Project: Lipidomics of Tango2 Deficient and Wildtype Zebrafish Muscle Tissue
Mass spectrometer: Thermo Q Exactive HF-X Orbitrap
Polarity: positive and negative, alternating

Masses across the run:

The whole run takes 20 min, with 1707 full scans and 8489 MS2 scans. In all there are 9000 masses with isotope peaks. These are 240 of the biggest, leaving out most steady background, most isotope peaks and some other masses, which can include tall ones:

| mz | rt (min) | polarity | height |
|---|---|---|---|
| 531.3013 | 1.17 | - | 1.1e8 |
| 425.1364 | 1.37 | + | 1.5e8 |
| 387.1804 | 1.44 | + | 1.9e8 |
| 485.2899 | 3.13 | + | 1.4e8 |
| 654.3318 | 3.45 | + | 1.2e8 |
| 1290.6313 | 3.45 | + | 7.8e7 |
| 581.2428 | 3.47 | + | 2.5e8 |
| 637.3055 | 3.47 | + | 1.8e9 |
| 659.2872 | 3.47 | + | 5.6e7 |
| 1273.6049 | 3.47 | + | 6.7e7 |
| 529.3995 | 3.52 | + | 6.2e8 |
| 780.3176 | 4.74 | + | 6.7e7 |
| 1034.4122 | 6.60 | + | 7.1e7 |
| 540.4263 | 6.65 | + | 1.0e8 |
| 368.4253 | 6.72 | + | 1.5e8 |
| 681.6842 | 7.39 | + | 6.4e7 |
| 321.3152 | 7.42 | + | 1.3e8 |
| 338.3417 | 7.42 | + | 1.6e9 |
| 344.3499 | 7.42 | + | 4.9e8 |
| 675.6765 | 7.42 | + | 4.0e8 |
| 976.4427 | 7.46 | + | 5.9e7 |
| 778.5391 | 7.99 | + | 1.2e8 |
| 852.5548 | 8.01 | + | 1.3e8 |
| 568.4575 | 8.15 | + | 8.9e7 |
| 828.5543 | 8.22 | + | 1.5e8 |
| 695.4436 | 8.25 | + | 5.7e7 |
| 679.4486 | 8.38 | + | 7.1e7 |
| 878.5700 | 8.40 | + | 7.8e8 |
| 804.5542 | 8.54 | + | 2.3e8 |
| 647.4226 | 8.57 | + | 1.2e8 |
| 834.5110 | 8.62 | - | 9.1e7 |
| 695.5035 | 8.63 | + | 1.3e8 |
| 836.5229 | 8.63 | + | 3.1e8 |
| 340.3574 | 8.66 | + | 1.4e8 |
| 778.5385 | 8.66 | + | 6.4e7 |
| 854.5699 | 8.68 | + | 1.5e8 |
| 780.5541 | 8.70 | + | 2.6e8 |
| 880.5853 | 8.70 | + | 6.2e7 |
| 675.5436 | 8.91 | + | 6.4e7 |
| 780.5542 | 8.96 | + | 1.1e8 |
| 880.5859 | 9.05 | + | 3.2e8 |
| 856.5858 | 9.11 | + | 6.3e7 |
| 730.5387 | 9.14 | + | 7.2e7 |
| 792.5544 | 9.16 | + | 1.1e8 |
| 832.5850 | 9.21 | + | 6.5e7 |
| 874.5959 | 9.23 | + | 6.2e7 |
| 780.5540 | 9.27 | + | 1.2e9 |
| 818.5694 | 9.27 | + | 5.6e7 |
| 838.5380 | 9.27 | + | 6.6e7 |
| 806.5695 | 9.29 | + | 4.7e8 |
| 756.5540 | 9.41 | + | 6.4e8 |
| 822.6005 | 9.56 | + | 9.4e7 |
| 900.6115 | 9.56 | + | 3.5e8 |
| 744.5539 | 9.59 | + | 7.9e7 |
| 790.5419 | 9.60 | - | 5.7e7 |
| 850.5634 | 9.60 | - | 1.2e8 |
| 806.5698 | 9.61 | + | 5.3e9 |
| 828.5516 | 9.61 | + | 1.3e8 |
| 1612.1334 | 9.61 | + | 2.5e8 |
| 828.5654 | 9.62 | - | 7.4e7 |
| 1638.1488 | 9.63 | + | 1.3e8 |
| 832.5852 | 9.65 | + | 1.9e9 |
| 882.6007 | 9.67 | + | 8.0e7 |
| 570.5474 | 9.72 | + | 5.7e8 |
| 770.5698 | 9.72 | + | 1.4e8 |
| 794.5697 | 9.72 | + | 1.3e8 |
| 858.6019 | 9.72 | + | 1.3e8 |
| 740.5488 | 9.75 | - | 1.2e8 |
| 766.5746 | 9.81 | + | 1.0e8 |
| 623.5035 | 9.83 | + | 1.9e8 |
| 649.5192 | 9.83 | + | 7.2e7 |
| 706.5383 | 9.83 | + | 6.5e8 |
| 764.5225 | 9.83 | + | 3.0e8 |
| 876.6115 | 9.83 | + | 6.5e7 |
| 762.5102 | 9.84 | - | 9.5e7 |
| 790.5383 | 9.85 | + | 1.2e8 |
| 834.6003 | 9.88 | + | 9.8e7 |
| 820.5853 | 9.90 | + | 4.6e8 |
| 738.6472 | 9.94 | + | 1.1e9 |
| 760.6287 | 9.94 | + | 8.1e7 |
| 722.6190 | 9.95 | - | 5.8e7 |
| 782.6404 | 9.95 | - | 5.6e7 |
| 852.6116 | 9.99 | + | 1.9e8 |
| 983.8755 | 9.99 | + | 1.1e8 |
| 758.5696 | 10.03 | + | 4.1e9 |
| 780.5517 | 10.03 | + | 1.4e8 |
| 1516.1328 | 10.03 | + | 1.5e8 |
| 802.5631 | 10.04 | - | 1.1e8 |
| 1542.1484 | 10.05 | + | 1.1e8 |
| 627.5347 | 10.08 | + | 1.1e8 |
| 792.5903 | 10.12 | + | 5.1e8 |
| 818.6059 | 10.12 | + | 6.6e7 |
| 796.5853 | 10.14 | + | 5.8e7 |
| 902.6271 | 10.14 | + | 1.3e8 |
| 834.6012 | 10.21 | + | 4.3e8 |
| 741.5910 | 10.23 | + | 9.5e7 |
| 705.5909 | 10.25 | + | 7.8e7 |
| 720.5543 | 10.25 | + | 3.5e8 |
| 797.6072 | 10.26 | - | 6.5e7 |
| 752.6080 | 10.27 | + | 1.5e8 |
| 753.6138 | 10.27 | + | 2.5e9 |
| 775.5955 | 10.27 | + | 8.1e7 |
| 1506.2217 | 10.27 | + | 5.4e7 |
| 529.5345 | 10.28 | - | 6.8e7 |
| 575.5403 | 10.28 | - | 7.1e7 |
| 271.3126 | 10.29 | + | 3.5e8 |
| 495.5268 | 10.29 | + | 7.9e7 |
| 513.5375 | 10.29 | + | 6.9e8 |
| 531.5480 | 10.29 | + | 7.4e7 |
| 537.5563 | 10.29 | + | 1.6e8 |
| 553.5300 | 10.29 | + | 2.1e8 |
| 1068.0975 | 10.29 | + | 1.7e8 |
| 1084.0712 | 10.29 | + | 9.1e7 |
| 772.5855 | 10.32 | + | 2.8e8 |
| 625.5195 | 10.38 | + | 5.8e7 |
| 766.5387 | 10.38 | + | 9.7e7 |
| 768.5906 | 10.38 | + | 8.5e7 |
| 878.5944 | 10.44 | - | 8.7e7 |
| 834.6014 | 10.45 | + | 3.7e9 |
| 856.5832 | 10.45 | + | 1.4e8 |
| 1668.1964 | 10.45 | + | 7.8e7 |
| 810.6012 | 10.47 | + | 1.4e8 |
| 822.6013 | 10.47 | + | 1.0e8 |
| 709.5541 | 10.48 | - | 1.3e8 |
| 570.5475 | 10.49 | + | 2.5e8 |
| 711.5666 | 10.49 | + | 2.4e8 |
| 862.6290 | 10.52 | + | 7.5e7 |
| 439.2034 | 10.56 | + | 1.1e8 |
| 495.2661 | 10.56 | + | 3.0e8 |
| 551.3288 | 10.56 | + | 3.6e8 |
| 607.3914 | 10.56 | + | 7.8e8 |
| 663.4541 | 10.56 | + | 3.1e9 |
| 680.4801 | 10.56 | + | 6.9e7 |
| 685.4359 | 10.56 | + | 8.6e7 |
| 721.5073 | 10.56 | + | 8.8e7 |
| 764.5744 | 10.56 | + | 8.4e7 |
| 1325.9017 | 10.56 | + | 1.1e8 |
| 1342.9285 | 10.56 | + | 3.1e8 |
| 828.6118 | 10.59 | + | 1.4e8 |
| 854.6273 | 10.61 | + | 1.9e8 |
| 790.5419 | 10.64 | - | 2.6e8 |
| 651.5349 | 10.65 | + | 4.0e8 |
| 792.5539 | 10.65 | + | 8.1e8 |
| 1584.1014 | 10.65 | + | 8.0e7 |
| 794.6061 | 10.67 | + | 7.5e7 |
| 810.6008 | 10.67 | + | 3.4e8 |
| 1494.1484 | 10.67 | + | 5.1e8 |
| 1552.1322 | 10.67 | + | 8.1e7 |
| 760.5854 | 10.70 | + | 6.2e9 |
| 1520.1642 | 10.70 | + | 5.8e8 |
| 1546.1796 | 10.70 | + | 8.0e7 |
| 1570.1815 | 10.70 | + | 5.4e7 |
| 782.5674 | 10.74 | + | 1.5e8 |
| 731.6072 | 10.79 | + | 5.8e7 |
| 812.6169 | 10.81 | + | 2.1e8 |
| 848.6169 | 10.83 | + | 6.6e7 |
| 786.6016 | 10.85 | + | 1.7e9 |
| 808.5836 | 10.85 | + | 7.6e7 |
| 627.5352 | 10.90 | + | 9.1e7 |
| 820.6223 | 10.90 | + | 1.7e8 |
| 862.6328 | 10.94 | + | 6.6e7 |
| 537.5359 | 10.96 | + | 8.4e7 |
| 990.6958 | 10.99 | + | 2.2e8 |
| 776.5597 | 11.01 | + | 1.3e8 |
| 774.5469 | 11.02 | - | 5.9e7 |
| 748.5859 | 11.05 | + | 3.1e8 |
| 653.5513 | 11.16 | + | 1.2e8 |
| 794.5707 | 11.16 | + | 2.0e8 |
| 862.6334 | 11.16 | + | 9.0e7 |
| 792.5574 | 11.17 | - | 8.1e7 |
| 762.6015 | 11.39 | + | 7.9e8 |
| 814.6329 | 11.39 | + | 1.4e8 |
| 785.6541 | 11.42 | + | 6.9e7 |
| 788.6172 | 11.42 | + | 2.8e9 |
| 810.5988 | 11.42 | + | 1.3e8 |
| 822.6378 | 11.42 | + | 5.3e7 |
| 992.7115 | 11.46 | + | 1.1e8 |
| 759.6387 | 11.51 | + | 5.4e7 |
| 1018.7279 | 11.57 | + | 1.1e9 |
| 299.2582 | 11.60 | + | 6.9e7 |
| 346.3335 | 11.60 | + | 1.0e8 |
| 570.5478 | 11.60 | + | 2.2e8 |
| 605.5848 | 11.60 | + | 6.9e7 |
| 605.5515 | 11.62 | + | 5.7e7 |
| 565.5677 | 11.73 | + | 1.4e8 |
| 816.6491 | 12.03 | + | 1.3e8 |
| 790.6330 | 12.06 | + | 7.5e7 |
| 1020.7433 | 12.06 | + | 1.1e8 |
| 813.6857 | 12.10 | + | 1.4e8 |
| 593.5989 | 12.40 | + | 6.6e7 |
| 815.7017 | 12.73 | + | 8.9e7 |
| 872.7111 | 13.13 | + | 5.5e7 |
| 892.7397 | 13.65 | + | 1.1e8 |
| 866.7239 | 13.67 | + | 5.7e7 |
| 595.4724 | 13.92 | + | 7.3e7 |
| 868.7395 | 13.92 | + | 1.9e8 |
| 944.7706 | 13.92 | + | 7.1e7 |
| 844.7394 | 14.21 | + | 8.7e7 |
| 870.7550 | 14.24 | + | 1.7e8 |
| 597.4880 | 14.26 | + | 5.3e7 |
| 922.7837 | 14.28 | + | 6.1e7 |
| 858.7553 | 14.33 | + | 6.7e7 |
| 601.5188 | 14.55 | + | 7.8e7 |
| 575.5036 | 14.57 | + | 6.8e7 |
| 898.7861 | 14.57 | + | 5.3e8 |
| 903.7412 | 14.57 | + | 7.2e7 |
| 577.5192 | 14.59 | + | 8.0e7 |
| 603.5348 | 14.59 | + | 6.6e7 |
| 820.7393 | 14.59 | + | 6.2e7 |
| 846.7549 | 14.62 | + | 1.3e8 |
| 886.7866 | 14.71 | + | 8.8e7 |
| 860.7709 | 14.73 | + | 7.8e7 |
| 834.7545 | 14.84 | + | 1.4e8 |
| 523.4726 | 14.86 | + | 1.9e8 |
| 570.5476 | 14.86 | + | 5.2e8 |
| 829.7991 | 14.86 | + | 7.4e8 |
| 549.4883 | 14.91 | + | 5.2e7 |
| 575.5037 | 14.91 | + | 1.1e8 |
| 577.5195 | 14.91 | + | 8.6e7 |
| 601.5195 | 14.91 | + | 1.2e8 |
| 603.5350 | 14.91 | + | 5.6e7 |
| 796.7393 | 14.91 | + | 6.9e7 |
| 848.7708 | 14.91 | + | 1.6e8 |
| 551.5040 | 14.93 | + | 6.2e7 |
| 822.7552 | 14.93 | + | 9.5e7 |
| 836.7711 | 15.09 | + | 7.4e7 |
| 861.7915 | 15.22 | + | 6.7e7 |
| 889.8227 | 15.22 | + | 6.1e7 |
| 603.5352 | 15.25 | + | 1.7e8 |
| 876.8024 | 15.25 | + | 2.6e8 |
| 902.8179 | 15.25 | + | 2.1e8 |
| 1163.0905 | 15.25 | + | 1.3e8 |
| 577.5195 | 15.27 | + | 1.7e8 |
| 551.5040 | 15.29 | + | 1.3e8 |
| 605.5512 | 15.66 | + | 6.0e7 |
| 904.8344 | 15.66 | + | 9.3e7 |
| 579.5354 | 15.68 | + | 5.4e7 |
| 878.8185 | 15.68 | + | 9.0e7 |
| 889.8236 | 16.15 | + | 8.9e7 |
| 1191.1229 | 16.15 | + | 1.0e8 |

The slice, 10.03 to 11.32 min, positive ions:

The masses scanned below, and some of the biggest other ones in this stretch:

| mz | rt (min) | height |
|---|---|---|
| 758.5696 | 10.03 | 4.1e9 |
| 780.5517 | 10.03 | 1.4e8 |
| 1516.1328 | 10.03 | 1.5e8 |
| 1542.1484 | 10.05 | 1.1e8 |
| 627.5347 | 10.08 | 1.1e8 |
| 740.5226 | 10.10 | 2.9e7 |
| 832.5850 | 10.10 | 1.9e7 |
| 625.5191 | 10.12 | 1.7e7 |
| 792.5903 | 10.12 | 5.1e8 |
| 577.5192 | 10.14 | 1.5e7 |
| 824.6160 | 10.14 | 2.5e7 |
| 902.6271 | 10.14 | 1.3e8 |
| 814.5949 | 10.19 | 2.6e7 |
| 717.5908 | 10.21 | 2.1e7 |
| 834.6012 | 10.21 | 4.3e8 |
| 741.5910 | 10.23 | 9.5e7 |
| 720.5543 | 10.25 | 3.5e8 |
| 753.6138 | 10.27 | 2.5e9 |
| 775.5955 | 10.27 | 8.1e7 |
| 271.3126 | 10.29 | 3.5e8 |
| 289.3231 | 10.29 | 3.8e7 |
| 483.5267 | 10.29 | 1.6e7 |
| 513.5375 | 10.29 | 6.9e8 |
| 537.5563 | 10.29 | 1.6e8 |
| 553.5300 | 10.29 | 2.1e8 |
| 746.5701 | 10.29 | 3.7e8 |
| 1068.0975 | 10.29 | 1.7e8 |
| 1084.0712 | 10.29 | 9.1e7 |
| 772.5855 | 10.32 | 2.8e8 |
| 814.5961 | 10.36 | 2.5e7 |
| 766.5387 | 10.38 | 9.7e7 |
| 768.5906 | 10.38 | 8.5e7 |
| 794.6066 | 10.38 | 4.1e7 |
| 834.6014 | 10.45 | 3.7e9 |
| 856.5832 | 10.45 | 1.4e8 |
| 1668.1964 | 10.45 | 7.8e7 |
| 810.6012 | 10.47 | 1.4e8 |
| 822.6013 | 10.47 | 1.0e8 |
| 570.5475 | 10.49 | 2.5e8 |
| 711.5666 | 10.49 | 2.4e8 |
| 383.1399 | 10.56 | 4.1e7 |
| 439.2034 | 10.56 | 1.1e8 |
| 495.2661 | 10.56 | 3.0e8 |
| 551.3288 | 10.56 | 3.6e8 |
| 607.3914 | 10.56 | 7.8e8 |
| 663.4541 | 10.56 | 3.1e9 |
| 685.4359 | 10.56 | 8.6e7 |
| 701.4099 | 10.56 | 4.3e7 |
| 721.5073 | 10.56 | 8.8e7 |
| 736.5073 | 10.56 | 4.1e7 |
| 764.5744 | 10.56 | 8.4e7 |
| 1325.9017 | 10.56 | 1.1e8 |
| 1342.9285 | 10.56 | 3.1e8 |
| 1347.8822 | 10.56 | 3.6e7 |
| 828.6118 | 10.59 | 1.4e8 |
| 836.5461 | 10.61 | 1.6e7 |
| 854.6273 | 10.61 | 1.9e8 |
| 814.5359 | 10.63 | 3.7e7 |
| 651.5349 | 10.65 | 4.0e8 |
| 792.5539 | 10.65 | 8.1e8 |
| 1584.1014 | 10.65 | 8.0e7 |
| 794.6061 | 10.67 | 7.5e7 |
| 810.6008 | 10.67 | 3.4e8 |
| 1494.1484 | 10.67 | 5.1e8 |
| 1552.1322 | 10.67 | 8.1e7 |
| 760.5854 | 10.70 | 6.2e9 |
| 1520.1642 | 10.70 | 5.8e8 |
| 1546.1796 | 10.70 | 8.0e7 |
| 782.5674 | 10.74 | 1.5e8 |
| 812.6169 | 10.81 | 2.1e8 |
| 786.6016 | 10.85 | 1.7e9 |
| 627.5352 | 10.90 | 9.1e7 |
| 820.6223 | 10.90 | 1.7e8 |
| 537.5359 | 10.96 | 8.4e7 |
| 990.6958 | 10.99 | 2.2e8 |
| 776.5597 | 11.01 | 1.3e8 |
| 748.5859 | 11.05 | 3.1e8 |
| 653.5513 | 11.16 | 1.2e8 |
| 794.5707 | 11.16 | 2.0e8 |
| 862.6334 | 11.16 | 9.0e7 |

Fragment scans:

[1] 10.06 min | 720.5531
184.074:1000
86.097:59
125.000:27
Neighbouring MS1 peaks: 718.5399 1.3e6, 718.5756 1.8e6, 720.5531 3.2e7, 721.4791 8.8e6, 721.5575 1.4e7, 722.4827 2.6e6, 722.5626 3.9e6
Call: Ion formula C39H79NO8P+; adduct and structure open. Class: Glycerophospholipids.
Annotated peaks:
  184.074 C5H15NO4P+
  86.097 C5H12N+

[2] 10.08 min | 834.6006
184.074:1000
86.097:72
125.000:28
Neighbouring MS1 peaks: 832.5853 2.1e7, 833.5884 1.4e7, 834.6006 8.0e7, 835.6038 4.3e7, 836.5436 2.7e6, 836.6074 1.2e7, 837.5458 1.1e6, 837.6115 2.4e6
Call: [M+H]+ of PC 40:6, C48H84NO8P.
Annotated peaks:
  184.074 C5H15NO4P+
  86.097 C5H12N+

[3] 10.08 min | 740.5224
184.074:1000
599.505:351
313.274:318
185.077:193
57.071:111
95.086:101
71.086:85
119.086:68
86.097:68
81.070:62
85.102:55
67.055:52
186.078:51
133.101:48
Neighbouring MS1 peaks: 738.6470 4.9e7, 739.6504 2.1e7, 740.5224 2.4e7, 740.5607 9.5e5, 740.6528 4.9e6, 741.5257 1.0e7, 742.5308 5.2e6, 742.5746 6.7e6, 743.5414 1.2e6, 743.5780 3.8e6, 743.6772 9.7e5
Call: Ion formula C41H75NO8P+; adduct and structure open. Class: Glycerophospholipids.
Annotated peaks:
  599.505 C39H67O4+
  313.274 C19H37O3+
  184.074 C5H15NO4P+
  133.101 C10H13+
  119.086 C9H11+
  95.086 C7H11+
  86.097 C5H12N+
  85.102 C6H13+
  81.070 C6H9+
  71.086 C5H11+
  67.055 C5H7+
  57.071 C4H9+

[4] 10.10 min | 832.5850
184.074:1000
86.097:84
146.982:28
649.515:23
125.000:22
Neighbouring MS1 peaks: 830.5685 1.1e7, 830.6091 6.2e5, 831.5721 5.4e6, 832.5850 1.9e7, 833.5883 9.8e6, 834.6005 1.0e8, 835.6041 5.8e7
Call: Ion C48H83NO8P+, likely [M+H]+ of C48H82NO8P; structure open. Class: Glycerophospholipids.
Annotated peaks:
  184.074 C5H15NO4P+
  86.097 C5H12N+

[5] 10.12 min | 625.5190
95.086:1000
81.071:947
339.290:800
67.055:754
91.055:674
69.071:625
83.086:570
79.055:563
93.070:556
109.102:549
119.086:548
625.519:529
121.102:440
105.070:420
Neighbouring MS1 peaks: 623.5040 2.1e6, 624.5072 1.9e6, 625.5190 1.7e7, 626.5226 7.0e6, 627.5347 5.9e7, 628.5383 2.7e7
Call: Ion formula C41H69O4+; adduct and structure open. Class: Glycerolipids.
Annotated peaks:
  625.519 C41H69O4+ precursor
  339.290 C21H39O3+
  121.102 C9H13+
  119.086 C9H11+
  109.102 C8H13+
  105.070 C8H9+
  95.086 C7H11+
  93.070 C7H9+
  91.055 C7H7+
  83.086 C6H11+
  81.071 C6H9+
  79.055 C6H7+
  69.071 C5H9+
  67.055 C5H7+

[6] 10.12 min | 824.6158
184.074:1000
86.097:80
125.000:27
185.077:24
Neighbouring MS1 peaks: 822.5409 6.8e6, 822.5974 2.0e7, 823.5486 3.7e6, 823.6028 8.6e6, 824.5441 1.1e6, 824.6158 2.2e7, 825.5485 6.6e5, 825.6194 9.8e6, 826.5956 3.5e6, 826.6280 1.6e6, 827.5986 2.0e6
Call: Ion formula C47H87NO8P+; adduct and structure open. Class: Glycerophospholipids.
Annotated peaks:
  184.074 C5H15NO4P+
  86.097 C5H12N+

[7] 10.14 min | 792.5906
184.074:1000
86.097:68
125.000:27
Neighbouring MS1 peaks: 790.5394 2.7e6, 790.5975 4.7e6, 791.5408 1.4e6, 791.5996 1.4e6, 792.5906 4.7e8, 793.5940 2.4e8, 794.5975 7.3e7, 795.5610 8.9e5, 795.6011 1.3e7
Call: [M+H]+ of PC O-38:6, C46H82NO7P (rule-based lipid annotation). Sum composition; the individual chains are not resolved.
Annotated peaks:
  184.074 C5H15NO4P+
  86.097 C5H12N+

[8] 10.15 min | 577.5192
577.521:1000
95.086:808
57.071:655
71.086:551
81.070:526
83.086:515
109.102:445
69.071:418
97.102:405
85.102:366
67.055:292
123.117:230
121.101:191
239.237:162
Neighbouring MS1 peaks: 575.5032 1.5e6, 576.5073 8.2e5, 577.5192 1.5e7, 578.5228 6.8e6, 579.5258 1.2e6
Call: Ion formula C37H69O4+; adduct and structure open. Class: Glycerolipids.
Annotated peaks:
  577.521 C37H69O4+ precursor
  123.117 C9H15+
  121.101 C9H13+
  109.102 C8H13+
  97.102 C7H13+
  95.086 C7H11+
  85.102 C6H13+
  83.086 C6H11+
  81.070 C6H9+
  71.086 C5H11+
  69.071 C5H9+
  67.055 C5H7+
  57.071 C4H9+

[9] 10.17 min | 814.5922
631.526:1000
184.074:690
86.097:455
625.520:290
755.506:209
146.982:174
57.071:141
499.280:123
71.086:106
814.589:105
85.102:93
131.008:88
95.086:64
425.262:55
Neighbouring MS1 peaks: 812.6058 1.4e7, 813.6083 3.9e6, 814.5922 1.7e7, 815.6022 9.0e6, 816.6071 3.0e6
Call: By mass alone: 95.086 C7H11+, 86.097 C5H12N+, 85.102 C6H13+, 71.086 C5H11+, 57.071 C4H9+.

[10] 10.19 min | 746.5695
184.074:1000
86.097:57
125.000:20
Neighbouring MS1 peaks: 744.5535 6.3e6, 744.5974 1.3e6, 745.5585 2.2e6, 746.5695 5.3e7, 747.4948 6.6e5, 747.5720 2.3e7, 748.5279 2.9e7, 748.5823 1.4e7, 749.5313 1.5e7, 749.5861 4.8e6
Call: Ion C41H81NO8P+, likely [M+H]+ of C41H80NO8P; structure open. Class: Glycerophospholipids.
Annotated peaks:
  184.074 C5H15NO4P+
  86.097 C5H12N+

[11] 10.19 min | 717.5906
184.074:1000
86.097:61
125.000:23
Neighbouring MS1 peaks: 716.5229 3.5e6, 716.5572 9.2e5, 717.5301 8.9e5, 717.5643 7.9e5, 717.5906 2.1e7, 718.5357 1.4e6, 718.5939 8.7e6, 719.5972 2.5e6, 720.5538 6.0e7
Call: Lipid: SM 35:1;O2 (C40H81N2O6P, [M+H]+). Sum composition; the individual chains are not resolved.
Annotated peaks:
  184.074 C5H15NO4P+
  86.097 C5H12N+

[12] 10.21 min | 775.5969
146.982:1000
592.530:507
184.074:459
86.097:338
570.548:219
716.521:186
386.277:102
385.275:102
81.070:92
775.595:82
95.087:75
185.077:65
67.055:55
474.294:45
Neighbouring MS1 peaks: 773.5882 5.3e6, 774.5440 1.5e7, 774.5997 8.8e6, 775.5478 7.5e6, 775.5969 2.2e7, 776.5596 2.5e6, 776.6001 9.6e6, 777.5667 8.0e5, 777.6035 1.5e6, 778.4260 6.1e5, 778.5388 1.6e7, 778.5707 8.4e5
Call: Ion formula C42H84N2O8P+; adduct and structure open. This ion alone may not settle the call.

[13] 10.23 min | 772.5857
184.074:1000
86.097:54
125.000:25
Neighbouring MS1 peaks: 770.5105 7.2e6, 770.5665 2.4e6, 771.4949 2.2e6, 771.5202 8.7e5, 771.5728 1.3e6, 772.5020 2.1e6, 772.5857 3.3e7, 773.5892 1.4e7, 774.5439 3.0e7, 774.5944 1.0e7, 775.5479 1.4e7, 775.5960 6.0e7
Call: Ion formula C43H83NO8P+; adduct and structure open. Class: Glycerophospholipids.
Annotated peaks:
  184.074 C5H15NO4P+
  86.097 C5H12N+

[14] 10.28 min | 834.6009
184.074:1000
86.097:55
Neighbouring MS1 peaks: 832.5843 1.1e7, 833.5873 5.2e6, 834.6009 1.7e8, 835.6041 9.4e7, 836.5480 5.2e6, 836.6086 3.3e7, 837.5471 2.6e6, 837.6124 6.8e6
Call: [M+H]+ of PC 40:6, C48H84NO8P.
Annotated peaks:
  184.074 C5H15NO4P+
  86.097 C5H12N+

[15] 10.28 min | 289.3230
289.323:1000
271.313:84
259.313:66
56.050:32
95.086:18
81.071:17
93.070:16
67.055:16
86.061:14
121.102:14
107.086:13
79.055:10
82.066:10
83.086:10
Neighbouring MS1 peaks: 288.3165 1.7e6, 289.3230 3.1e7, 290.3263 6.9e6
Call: Precursor loses H2O to 271.313, CH2O to 259.313. By mass alone: 86.061 C4H8NO+, 83.086 C6H11+, 82.066 C5H8N+, 81.071 C6H9+, 79.055 C6H7+, 67.055 C5H7+, 56.050 C3H6N+.

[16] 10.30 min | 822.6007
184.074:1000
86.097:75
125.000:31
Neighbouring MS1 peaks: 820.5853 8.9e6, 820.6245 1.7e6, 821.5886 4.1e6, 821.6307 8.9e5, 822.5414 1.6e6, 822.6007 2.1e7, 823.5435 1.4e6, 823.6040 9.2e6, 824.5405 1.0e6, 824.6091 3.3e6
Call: Ion formula C47H85NO8P+; adduct and structure open. Class: Glycerophospholipids.
Annotated peaks:
  184.074 C5H15NO4P+
  86.097 C5H12N+

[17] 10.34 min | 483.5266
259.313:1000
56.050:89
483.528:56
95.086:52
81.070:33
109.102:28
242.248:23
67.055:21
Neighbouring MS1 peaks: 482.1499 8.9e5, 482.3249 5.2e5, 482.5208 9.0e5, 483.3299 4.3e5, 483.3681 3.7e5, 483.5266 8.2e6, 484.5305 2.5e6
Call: By mass alone: 95.086 C7H11+, 56.050 C3H6N+.

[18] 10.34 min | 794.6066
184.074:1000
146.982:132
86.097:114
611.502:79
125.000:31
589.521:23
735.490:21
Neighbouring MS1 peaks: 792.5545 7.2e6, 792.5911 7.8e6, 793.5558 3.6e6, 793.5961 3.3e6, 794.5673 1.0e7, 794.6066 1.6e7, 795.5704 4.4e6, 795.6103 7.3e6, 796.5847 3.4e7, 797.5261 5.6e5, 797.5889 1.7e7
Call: Ion C46H85NO7P+, likely [M+H]+ of C46H84NO7P; structure open. Class: Glycerophospholipids.
Annotated peaks:
  611.502 C33H72O7P+
  184.074 C5H15NO4P+
  86.097 C5H12N+

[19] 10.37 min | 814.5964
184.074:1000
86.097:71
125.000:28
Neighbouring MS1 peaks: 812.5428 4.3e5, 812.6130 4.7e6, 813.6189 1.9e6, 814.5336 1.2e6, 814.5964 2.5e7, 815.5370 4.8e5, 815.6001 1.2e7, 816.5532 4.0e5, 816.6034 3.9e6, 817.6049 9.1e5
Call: Ion formula C45H85NO9P+; adduct and structure open. This ion alone may not settle the call.
Annotated peaks:
  184.074 C5H15NO4P+
  86.097 C5H12N+

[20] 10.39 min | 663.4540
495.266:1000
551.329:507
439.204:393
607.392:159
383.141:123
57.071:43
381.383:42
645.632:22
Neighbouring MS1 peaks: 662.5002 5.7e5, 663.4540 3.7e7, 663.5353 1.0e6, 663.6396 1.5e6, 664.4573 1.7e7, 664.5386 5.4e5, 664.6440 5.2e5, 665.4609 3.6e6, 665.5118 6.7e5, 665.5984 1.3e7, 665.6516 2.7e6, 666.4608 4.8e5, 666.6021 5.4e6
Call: C42H63O4P, seen as [M+H]+. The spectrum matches Tris(2,4-di-tert-butylphenyl)phosphate, CC(C)(C)c1ccc(OP(=O)(Oc2ccc(C(C)(C)C)cc2C(C)(C)C)Oc2ccc(C(C)(C)C)cc2C(C)(C)C)c(C(C)(C)C)c1 (MSI level 2). Belongs to Organic acids and derivatives > Organic phosphoric acids and derivatives.
Annotated peaks:
  607.392 C38H56O4P+ (loss of C4H8)
  551.329 C34H48O4P+
  495.266 C30H40O4P+
  439.204 C26H32O4P+
  383.141 C22H24O4P+

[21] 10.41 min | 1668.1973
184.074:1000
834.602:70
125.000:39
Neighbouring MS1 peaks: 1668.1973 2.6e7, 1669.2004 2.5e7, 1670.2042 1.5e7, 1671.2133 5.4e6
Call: [2M+H]+ of PC 40:6, C48H84NO8P. This ion alone may not settle the call.
Annotated peaks:
  184.074 C5H15NO4P+

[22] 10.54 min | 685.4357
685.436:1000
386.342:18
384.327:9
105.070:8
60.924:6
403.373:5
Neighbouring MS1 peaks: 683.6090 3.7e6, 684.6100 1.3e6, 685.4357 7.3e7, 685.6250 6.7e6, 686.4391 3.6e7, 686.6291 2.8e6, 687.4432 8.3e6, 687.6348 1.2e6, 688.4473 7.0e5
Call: Comes out with scan 20, and the two masses fit one molecule, C42H63O4P, as [M+H]+ there and [M+Na]+ here. The ion is then C42H63NaO4P+.

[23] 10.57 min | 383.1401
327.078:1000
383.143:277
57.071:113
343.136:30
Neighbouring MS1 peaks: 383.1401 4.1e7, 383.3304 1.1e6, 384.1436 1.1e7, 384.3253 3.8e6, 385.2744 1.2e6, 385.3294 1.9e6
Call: Elutes with scan 20, which has this ion among its fragments, so it may be a piece formed before the scan. Going by this scan only: Tentatively (2-tert-butylphenyl) diphenyl phosphate, CC(C)(C)c1ccccc1OP(=O)(Oc1ccccc1)Oc1ccccc1 or a related isomer (C22H23O4P, [M+H]+).
Structure candidates for C22H23O4P [M+H]+, most likely first:
  31% (2-tert-butylphenyl) diphenyl phosphate, CC(C)(C)c1ccccc1OP(=O)(Oc1ccccc1)Oc1ccccc1
  22% (4-tert-butylphenyl) diphenyl phosphate, CC(C)(C)c1ccc(OP(=O)(Oc2ccccc2)Oc2ccccc2)cc1
  47% something else
Annotated peaks:
  383.143 C22H24O4P+ precursor
  327.078 C18H16O4P+ (loss of C4H8)
  57.071 C4H9+

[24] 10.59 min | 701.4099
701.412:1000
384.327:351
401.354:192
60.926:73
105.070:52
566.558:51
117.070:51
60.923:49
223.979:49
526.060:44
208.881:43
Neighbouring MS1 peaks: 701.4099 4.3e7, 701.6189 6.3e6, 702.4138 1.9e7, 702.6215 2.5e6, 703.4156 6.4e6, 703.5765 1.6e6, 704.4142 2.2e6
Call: This mass peaks at the same time as that of scan 20, and together they fit one molecule, C42H63O4P, as [M+H]+ there and [M+K]+ here. So this ion is probably C42H63KO4P+.

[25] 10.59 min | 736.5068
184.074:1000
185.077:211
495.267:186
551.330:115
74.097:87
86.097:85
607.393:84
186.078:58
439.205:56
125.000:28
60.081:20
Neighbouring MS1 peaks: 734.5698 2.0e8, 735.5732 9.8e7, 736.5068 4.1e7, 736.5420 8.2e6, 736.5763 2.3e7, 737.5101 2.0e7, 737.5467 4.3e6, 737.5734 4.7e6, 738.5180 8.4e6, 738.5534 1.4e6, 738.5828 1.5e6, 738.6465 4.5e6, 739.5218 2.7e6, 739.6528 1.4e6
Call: By mass alone: 86.097 C5H12N+, 74.097 C4H12N+.

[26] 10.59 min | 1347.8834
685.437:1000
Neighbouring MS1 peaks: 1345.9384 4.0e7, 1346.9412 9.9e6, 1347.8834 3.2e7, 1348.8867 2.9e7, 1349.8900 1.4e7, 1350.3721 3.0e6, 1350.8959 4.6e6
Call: This mass peaks at the same time as that of scan 20, and the two masses fit one molecule, C42H63O4P, as [M+H]+ there and [2M+Na]+ here. So this ion is probably C84H126NaO8P2+.

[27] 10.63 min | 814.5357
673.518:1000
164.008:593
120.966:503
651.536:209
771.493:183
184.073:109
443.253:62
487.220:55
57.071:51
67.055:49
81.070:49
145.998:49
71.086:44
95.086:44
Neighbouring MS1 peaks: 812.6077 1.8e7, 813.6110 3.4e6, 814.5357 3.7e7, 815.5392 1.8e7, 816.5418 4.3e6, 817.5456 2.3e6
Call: Ion formula C45H78NNaO8P+; adduct and structure open.

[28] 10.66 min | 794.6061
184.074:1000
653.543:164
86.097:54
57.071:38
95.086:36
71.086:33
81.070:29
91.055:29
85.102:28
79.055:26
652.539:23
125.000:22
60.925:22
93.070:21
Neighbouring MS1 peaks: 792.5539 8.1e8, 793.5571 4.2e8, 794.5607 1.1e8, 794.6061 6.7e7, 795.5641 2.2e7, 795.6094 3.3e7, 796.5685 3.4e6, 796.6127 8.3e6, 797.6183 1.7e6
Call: Likely the lipid PC O-38:5 (C46H84NO7P, [M+H]+). The spectrum may be mixed.
Annotated peaks:
  184.074 C5H15NO4P+
  86.097 C5H12N+

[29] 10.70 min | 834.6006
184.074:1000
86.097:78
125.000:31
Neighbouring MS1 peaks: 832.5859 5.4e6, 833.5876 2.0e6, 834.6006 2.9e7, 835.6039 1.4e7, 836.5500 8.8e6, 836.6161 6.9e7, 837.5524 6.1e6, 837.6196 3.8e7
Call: This mass peaks at the same time as that of scan 21, and together they fit one molecule, C48H84NO8P, as [2M+H]+ there and [M+H]+ here. [M+H]+ of PC 40:6, C48H84NO8P.
Annotated peaks:
  184.074 C5H15NO4P+
  86.097 C5H12N+

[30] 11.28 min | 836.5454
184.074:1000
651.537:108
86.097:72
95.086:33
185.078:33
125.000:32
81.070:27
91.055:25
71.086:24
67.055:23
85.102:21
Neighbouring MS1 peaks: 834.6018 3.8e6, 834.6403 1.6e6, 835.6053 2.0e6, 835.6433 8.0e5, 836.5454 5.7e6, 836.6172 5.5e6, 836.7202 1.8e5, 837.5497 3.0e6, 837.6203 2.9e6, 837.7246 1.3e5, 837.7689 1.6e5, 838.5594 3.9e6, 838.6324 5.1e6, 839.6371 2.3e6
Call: Ion formula probably C46H79NO10P+. This spectrum alone may not be enough to confirm it.
Annotated peaks:
  184.074 C5H15NO4P+

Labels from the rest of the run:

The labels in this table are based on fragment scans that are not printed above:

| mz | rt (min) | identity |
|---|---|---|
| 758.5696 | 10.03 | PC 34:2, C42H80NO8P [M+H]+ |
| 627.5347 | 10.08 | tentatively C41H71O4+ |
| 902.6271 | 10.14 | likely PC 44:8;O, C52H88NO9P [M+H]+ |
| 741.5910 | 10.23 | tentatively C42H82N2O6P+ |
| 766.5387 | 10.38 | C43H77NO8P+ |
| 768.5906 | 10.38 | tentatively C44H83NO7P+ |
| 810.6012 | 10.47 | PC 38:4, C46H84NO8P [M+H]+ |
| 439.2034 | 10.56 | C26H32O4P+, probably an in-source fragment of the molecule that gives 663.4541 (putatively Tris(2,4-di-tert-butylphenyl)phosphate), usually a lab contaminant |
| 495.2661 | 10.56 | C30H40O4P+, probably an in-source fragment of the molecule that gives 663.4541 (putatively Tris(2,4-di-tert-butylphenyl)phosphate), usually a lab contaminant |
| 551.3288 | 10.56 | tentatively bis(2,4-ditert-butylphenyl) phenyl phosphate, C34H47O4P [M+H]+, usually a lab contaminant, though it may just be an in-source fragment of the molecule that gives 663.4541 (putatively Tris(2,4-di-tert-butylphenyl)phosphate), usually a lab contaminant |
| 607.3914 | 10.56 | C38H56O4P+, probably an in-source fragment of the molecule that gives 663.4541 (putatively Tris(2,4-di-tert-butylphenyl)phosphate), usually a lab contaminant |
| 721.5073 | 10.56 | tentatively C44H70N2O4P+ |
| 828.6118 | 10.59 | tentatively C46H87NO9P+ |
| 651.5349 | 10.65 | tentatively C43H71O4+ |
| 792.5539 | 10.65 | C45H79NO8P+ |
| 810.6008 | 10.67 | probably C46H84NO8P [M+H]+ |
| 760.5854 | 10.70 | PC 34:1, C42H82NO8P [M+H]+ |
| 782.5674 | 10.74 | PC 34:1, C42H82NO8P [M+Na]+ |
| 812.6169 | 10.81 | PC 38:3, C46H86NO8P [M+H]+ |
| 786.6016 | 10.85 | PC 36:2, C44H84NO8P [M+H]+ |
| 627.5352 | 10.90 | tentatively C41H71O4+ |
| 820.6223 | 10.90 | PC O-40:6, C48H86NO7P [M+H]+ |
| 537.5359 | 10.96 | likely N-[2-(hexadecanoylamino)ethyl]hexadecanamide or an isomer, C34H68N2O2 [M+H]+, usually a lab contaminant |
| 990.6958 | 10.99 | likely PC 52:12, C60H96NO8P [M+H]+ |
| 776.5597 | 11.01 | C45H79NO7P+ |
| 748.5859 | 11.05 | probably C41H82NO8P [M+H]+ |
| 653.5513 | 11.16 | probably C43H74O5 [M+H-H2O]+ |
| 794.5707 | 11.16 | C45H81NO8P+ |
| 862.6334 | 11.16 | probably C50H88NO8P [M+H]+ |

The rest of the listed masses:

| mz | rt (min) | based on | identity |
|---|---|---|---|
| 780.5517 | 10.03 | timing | probably [M+Na]+ of the molecule that gives 758.5696 (PC 34:2) |
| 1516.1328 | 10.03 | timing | probably [2M+H]+ of the molecule that gives 758.5696 (PC 34:2) |
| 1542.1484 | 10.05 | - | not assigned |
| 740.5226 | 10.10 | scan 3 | C41H75NO8P+ |
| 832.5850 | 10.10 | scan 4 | probably C48H82NO8P [M+H]+ |
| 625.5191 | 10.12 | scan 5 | C41H69O4+ |
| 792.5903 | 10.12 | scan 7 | PC O-38:6, C46H82NO7P [M+H]+ |
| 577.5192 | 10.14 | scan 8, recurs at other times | C37H69O4+ (perhaps background, or a peak's tail) |
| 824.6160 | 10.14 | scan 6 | C47H87NO8P+ |
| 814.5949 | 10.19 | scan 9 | not assigned |
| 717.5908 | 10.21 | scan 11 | SM 35:1;O2, C40H81N2O6P [M+H]+ |
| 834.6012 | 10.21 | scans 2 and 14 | PC 40:6, C48H84NO8P [M+H]+ |
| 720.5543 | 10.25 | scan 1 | C39H79NO8P+ |
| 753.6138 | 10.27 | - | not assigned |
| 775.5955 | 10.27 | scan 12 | probably C42H84N2O8P+ |
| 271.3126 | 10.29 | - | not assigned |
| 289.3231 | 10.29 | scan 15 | not assigned |
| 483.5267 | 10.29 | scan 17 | not assigned |
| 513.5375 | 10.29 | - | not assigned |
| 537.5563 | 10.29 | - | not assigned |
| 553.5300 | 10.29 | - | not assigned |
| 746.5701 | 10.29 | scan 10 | probably C41H80NO8P [M+H]+ |
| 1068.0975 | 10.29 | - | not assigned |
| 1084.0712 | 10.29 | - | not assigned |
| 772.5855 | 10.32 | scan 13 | C43H83NO8P+ |
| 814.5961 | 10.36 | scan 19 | probably C45H85NO9P+ |
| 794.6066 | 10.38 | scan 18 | probably C46H84NO7P [M+H]+ |
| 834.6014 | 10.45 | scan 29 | PC 40:6, C48H84NO8P [M+H]+ |
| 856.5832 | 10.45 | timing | probably [M+Na]+ of the molecule that gives 834.6014 (PC 40:6) |
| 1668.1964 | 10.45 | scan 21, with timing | probably [2M+H]+ of the molecule that gives 834.6014 (PC 40:6) |
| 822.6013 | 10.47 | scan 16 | C47H85NO8P+ |
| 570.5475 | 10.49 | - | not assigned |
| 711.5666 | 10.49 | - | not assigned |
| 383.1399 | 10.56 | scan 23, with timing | tentatively (2-tert-butylphenyl) diphenyl phosphate or an isomer, C22H23O4P [M+H]+, usually a lab contaminant, though it may just be an in-source fragment of the molecule that gives 663.4541 (putatively Tris(2,4-di-tert-butylphenyl)phosphate), usually a lab contaminant |
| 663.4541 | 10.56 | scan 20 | putatively Tris(2,4-di-tert-butylphenyl)phosphate, C42H63O4P [M+H]+, usually a lab contaminant |
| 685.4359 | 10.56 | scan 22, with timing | probably [M+Na]+ of the molecule that gives 663.4541 (putatively Tris(2,4-di-tert-butylphenyl)phosphate), usually a lab contaminant |
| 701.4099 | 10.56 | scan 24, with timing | probably [M+K]+ of the molecule that gives 663.4541 (putatively Tris(2,4-di-tert-butylphenyl)phosphate), usually a lab contaminant |
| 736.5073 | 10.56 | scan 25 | not assigned |
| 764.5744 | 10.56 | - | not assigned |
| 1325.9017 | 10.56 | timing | probably [2M+H]+ of the molecule that gives 663.4541 (putatively Tris(2,4-di-tert-butylphenyl)phosphate), usually a lab contaminant |
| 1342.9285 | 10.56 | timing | probably [2M+NH4]+ of the molecule that gives 663.4541 (putatively Tris(2,4-di-tert-butylphenyl)phosphate), usually a lab contaminant |
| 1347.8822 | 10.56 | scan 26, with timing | probably [2M+Na]+ of the molecule that gives 663.4541 (putatively Tris(2,4-di-tert-butylphenyl)phosphate), usually a lab contaminant |
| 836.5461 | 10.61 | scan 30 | tentatively C46H79NO10P+ |
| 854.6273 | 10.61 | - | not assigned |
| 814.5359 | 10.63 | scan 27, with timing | probably [M+Na]+ of the molecule that gives 792.5539 (C45H78NO8P) |
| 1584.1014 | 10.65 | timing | probably [2M+H]+ of the molecule that gives 792.5539 (C45H78NO8P) |
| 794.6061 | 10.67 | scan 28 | likely PC O-38:5, C46H84NO7P [M+H]+ (the spectrum may be mixed) |
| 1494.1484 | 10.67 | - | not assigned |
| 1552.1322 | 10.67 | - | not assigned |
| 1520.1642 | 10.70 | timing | probably [2M+H]+ of the molecule that gives 760.5854 (PC 34:1) |
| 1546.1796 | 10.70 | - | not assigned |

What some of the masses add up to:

- At 10.03 min, 3 masses probably come from one molecule, PC 34:2 (C42H80NO8P): 758.5696 [M+H]+, 780.5517 [M+Na]+ and 1516.1328 [2M+H]+.
- At 10.45 min, 3 masses probably come from one molecule, PC 40:6 (C48H84NO8P): 834.6014 [M+H]+, 856.5832 [M+Na]+ and 1668.1964 [2M+H]+.
- At 10.56 min, 9 masses probably come from one molecule, putatively Tris(2,4-di-tert-butylphenyl)phosphate (C42H63O4P), usually a lab contaminant: 663.4541 [M+H]+, 685.4359 [M+Na]+, 701.4099 [M+K]+, 1325.9017 [2M+H]+, 1347.8822 [2M+Na]+, 1342.9285 [2M+NH4]+, 439.2034 fragment, 495.2661 fragment and 607.3914 fragment.
- At 10.65 min, 3 masses probably come from one molecule, C45H78NO8P: 792.5539 [M+H]+, 814.5359 [M+Na]+ and 1584.1014 [2M+H]+.
- At 10.70 min, 2 masses probably come from one molecule, PC 34:1 (C42H82NO8P): 760.5854 [M+H]+ and 1520.1642 [2M+H]+.